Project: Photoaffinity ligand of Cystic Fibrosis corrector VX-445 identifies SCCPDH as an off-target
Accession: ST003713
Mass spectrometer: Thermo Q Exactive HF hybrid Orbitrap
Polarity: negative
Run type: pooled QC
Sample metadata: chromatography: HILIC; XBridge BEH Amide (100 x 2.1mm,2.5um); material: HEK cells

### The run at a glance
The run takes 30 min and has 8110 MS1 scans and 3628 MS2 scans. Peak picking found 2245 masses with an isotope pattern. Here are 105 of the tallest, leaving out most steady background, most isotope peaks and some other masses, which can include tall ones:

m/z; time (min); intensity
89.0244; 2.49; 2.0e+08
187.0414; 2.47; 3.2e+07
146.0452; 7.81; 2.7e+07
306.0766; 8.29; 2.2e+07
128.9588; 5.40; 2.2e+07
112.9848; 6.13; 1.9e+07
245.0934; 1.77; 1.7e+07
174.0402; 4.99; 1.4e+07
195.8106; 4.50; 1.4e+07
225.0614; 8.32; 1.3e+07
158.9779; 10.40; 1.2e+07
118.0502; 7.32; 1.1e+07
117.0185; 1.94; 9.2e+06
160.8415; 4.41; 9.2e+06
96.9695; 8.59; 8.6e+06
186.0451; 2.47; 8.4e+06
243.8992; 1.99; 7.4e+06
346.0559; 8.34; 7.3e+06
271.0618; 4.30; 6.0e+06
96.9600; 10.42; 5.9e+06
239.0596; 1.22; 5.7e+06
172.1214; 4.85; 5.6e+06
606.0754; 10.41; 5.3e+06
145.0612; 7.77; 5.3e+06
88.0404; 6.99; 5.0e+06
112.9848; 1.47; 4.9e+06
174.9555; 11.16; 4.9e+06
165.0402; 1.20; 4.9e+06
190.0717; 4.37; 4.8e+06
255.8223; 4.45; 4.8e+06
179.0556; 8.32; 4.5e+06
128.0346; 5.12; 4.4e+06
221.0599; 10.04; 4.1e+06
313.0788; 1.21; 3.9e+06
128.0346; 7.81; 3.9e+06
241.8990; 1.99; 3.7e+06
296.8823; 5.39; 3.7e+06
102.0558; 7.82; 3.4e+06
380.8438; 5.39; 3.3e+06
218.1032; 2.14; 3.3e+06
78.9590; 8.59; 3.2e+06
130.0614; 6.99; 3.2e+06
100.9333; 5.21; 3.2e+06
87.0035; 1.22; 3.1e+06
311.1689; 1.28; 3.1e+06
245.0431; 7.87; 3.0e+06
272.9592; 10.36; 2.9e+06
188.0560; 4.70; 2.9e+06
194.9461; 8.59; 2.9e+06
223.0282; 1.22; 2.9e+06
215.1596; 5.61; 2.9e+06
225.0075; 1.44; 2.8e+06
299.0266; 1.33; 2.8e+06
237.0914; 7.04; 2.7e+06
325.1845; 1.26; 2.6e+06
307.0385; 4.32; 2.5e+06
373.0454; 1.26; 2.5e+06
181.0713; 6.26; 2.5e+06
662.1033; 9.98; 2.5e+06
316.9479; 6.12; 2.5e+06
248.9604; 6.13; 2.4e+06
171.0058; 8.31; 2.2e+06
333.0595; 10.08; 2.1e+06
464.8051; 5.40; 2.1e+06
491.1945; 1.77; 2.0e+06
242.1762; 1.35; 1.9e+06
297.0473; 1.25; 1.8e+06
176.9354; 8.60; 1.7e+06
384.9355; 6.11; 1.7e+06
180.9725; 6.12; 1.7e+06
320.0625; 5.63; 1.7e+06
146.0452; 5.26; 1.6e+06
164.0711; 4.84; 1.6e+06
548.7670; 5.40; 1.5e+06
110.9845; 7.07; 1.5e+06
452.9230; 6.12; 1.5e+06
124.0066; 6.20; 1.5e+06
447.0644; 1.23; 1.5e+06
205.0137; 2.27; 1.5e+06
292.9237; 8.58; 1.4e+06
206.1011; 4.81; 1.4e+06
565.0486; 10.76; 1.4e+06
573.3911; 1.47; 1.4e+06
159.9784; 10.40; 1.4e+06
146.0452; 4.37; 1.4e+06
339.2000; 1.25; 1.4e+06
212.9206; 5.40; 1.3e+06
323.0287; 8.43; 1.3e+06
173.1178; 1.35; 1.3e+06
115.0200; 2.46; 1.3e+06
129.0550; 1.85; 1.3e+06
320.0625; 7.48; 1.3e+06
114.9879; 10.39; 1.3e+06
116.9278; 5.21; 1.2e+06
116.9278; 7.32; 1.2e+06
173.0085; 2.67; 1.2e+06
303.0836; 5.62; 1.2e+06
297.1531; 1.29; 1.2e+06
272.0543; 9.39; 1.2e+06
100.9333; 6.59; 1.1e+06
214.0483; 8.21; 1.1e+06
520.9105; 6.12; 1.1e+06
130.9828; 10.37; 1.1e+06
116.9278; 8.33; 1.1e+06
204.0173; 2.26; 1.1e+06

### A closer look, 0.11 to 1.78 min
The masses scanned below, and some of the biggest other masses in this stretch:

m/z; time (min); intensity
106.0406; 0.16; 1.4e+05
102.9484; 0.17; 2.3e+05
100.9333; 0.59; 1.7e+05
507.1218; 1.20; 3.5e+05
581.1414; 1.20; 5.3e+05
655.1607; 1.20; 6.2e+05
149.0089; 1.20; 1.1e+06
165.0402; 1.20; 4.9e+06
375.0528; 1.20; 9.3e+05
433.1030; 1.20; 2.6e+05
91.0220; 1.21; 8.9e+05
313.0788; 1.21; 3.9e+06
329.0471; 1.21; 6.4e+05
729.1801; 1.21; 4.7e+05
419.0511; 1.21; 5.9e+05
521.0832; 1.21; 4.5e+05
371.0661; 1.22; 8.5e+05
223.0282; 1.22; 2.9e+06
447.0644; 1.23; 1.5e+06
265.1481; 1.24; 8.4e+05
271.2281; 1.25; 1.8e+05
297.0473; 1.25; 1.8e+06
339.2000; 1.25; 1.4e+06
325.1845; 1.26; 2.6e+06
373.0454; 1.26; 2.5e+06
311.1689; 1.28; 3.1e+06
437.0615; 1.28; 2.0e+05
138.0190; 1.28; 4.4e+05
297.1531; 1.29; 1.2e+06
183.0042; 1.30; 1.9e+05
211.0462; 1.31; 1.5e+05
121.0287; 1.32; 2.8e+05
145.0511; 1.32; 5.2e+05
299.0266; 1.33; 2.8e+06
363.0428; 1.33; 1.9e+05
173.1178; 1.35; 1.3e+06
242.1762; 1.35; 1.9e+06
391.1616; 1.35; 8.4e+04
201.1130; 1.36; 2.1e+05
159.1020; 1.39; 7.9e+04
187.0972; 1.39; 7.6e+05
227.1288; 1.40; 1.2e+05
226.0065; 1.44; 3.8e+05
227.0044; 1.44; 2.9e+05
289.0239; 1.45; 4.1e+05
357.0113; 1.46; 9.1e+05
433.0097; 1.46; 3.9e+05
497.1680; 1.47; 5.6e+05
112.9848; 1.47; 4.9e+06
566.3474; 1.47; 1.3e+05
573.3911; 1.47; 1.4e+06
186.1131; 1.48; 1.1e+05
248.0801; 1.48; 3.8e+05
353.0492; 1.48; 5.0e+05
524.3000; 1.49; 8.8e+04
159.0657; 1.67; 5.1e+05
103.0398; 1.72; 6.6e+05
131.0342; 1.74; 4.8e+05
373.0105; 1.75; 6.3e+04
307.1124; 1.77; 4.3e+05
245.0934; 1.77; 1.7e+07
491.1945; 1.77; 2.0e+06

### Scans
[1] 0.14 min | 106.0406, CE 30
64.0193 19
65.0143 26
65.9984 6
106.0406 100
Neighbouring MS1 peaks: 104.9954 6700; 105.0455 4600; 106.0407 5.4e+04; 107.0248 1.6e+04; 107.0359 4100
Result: C5H4N3-; most likely C5H5N3 as [M-H]-. No structure assigned.
Peak formulas, by exact mass: 64.0193 C4H2N- (loss of CH2N2); 65.0143 C3HN2- (loss of C2H3N); 106.0406 C5H4N3- (precursor)

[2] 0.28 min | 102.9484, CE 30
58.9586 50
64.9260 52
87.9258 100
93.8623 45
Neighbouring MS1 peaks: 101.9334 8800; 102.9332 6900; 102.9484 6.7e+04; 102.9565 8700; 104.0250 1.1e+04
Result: Likely inorganic or metal-containing ion.

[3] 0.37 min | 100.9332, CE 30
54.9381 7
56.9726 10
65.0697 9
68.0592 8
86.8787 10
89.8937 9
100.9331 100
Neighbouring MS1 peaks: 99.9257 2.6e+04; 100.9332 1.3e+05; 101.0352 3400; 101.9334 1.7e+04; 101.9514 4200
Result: Likely inorganic or metal-containing ion.

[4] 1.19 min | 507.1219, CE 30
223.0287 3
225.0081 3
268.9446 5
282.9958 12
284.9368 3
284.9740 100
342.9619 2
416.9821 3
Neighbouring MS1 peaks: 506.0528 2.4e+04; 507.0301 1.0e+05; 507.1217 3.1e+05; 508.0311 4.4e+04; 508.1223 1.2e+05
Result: Ranked ion formulas (unconfirmed): C18H27N4O9S2-, score 0.14.

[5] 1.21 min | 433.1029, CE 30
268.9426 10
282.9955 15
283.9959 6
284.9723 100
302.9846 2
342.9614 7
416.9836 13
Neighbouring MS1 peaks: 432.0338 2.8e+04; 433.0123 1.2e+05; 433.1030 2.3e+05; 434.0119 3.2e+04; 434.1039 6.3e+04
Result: Ranked ion formulas (unconfirmed): C15H21N4O9S-, score 0.23.

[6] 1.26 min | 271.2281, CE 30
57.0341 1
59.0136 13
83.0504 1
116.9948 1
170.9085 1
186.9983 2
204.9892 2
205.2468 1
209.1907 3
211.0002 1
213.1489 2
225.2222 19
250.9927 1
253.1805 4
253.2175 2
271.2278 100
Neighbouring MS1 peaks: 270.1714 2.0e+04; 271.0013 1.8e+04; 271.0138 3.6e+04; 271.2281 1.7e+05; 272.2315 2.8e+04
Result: Ion formula C16H31O3-; adduct and structure open.
Peak formulas, by exact mass: 57.0341 C3H5O-; 59.0136 C2H3O2-; 83.0504 C5H7O-; 209.1907 C14H25O- (loss of C2H6O2); 213.1489 C12H21O3- (loss of C4H10); 225.2222 C15H29O- (loss of CH2O2); 253.2175 C16H29O2- (loss of H2O); 271.2278 C16H31O3- (precursor)

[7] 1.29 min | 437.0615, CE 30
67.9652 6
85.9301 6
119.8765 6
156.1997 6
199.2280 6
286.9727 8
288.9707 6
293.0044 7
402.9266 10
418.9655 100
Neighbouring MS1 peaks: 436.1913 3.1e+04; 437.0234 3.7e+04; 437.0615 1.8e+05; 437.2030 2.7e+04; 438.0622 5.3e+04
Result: Likely inorganic or metal-containing ion.

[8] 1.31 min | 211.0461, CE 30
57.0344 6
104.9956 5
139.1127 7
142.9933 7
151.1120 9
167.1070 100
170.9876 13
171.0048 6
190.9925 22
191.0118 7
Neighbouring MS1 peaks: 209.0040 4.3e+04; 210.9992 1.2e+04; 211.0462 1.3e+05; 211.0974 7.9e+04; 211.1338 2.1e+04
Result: Unassigned.

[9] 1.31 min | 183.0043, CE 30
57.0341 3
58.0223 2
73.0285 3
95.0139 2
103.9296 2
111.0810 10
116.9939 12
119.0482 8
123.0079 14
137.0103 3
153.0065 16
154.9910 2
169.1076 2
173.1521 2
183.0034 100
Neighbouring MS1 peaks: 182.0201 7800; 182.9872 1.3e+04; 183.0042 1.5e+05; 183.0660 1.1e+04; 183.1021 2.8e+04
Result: C6H3N2O5-; most likely C6H4N2O5 as [M-H]-. No structure assigned.

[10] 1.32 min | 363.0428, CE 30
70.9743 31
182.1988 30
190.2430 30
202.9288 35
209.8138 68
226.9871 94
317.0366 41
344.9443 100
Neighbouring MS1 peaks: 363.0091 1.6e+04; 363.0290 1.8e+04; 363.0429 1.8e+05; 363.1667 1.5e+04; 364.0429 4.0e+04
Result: Likely inorganic or metal-containing ion.

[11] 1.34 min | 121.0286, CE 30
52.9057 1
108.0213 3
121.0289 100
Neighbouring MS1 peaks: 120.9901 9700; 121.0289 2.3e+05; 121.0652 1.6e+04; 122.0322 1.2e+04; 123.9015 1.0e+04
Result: Ion formula C7H5O2-; adduct and structure open.
Candidates for C7H6O2 [M-H]-, with the chance of each: 2-Hydroxybenzaldehyde, O=Cc1ccccc1O (0.10); 4-hydroxybenzaldehyde, O=Cc1ccc(O)cc1 (0.05); not listed (0.85)
Peak formulas, by exact mass: 108.0213 C6H4O2-•; 121.0289 C7H5O2- (precursor)

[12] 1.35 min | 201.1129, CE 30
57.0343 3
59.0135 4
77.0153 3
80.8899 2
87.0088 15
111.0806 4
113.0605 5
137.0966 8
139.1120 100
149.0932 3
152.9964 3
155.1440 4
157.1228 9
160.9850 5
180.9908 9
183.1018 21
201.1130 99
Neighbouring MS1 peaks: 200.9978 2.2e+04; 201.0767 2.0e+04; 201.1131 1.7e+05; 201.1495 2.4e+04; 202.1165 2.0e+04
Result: Ion formula C10H17O4-; adduct and structure open. Likely class: Fatty Acyls.
Peak formulas, by exact mass: 87.0088 C3H3O3-; 113.0605 C6H9O2- (loss of C4H8O2); 137.0966 C9H13O- (loss of CH2O2 + H2O); 139.1120 C9H15O- (loss of CH2O3); 157.1228 C9H17O2- (loss of CO2); 183.1018 C10H15O3- (loss of H2O); 201.1130 C10H17O4- (precursor)

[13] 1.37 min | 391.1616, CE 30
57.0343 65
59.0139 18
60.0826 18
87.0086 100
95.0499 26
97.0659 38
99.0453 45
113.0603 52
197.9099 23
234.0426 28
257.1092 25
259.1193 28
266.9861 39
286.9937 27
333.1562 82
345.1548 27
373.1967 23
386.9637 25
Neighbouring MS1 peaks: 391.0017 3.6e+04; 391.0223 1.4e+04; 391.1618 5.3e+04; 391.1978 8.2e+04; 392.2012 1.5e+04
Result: Ranked ion formulas (unconfirmed): C18H23N4O6-, score 0.54. Assuming C18H23N4O6-: fragments: 345.1548 C17H21N4O4-, 333.1562 C16H21N4O4-, 259.1193 C13H15N4O2-, 113.0603 C6H9O2-, 99.0453 C5H7O2-, 97.0659 C6H9O-, 95.0499 C6H7O-, 87.0086 C3H3O3-, 60.0826 C3H10N-, 59.0139 C2H3O2-, 57.0343 C3H5O-. The spectrum may be mixed.

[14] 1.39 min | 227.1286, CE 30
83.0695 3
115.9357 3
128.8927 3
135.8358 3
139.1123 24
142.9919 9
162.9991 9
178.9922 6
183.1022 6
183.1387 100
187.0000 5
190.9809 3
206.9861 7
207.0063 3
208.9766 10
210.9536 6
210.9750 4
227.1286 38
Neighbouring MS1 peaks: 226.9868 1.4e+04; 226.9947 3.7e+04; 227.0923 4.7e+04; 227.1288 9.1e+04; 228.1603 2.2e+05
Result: C12H19O4-; most likely C12H20O4 as [M-H]-. No structure assigned.
Candidates for C12H20O4 [M-H]-, with the chance of each: 5-Heptyltetrahydro-2-oxo-3-furancarboxylic acid, CCCCCCCC1CC(C(=O)O)C(=O)O1 (0.05); CCCCCCC1C(=O)OC(C)C1C(=O)O (in silico) (0.05); not listed (0.90)
Peak formulas, by exact mass: 139.1123 C9H15O- (loss of C3H4O3); 183.1022 C10H15O3- (loss of C2H4O); 183.1387 C11H19O2- (loss of CO2); 227.1286 C12H19O4- (precursor)

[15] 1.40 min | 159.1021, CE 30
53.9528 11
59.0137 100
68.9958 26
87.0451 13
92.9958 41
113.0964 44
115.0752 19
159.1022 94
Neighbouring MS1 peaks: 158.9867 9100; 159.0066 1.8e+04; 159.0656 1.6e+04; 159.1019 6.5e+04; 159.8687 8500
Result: Ion formula C8H15O3-; adduct and structure open.
Peak formulas, by exact mass: 59.0137 C2H3O2-; 87.0451 C4H7O2- (loss of C4H8O); 113.0964 C7H13O- (loss of CH2O2); 115.0752 C6H11O2- (loss of C2H4O); 159.1022 C8H15O3- (precursor)

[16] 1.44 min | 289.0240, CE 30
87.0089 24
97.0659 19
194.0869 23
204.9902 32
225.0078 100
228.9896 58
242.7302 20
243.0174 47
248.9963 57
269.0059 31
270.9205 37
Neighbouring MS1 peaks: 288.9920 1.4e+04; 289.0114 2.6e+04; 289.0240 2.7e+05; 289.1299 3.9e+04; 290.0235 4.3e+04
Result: Neutral losses: CH2O2 to 243.0174, CH2O2 + H2O to 225.0078.

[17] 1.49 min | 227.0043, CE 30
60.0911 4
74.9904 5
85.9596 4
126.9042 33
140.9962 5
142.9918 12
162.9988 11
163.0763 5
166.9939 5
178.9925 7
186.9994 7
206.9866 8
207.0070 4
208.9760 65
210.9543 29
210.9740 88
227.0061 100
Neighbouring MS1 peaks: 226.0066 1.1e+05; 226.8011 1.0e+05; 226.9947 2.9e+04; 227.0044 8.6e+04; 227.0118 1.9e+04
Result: Likely inorganic or metal-containing ion. The spectrum may be mixed.

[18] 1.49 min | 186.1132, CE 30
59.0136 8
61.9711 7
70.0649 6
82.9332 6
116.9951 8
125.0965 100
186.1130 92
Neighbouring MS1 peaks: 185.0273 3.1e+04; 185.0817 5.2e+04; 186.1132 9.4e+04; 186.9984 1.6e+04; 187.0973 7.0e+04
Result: C9H16NO3-; most likely C9H17NO3 as [M-H]-. No structure assigned.
Peak formulas, by exact mass: 59.0136 C2H3O2-; 125.0965 C8H13O- (loss of CH3NO2); 186.1130 C9H16NO3- (precursor)

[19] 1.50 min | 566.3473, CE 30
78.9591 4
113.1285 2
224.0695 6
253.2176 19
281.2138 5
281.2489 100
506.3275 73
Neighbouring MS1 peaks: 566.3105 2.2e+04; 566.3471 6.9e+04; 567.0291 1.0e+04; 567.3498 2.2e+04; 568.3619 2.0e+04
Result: Lipid: LPC 18:1 (C26H52NO7P, [M+HCOO]-).
Peak formulas, by exact mass: 78.9591 O3P-; 224.0695 C7H15NO5P-; 253.2176 C16H29O2-; 281.2489 C18H33O2-

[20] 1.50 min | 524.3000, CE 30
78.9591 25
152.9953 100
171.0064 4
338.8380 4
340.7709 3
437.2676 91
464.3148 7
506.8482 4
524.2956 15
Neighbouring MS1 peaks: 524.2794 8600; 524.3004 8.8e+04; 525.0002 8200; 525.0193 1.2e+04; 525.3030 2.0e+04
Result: Ion formula C24H47NO9P-; adduct and structure open. Likely class: Glycerophospholipids.
Peak formulas, by exact mass: 78.9591 O3P-; 152.9953 C3H6O5P-; 437.2676 C21H42O7P- (loss of C3H5NO2); 524.2956 C24H47NO9P- (precursor)

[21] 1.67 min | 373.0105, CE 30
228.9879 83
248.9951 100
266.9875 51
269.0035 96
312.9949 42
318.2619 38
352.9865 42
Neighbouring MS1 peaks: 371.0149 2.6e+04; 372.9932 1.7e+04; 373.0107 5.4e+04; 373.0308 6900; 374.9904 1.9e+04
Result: Likely metal adduct ion.

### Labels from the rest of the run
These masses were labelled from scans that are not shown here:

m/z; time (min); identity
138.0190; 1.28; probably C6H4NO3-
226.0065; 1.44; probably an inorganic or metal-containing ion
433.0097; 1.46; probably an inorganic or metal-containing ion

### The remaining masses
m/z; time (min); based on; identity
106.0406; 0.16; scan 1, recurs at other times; probably C5H5N3 [M-H]- (perhaps background, or a peak's tail)
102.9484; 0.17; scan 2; probably an inorganic or metal-containing ion
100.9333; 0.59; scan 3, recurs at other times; probably an inorganic or metal-containing ion (perhaps background, or a peak's tail)
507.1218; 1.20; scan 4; unknown
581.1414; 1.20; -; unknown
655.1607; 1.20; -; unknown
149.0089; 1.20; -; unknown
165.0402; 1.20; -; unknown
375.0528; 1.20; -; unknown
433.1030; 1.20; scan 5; unknown
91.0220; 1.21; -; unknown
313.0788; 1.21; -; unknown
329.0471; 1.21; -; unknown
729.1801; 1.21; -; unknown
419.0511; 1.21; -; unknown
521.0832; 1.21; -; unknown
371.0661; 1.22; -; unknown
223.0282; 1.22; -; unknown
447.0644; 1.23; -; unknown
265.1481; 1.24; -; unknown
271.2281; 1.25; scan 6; C16H31O3-
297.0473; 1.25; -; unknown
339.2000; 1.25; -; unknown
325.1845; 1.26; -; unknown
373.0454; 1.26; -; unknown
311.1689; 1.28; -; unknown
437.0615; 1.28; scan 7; probably an inorganic or metal-containing ion
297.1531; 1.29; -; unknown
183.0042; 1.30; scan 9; probably C6H4N2O5 [M-H]-
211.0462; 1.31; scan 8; unknown
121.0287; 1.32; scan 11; C7H5O2-
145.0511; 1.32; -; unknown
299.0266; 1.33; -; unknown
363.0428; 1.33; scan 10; probably an inorganic or metal-containing ion
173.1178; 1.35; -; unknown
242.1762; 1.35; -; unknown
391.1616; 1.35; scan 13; unknown
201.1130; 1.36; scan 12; C10H17O4-
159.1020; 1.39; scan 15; C8H15O3-
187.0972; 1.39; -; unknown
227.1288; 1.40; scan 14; probably C12H20O4 [M-H]-
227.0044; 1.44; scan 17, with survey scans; probably an isotope peak of 225.0075
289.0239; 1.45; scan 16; unknown
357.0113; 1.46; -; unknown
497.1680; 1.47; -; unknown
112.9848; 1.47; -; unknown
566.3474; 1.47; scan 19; LPC 18:1, C26H52NO7P [M+HCOO]-
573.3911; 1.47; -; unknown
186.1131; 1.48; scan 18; probably C9H17NO3 [M-H]-
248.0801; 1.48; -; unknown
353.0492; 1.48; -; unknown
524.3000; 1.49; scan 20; C24H47NO9P-
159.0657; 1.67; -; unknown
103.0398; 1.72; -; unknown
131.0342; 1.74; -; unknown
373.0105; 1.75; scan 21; probably a metal adduct ion
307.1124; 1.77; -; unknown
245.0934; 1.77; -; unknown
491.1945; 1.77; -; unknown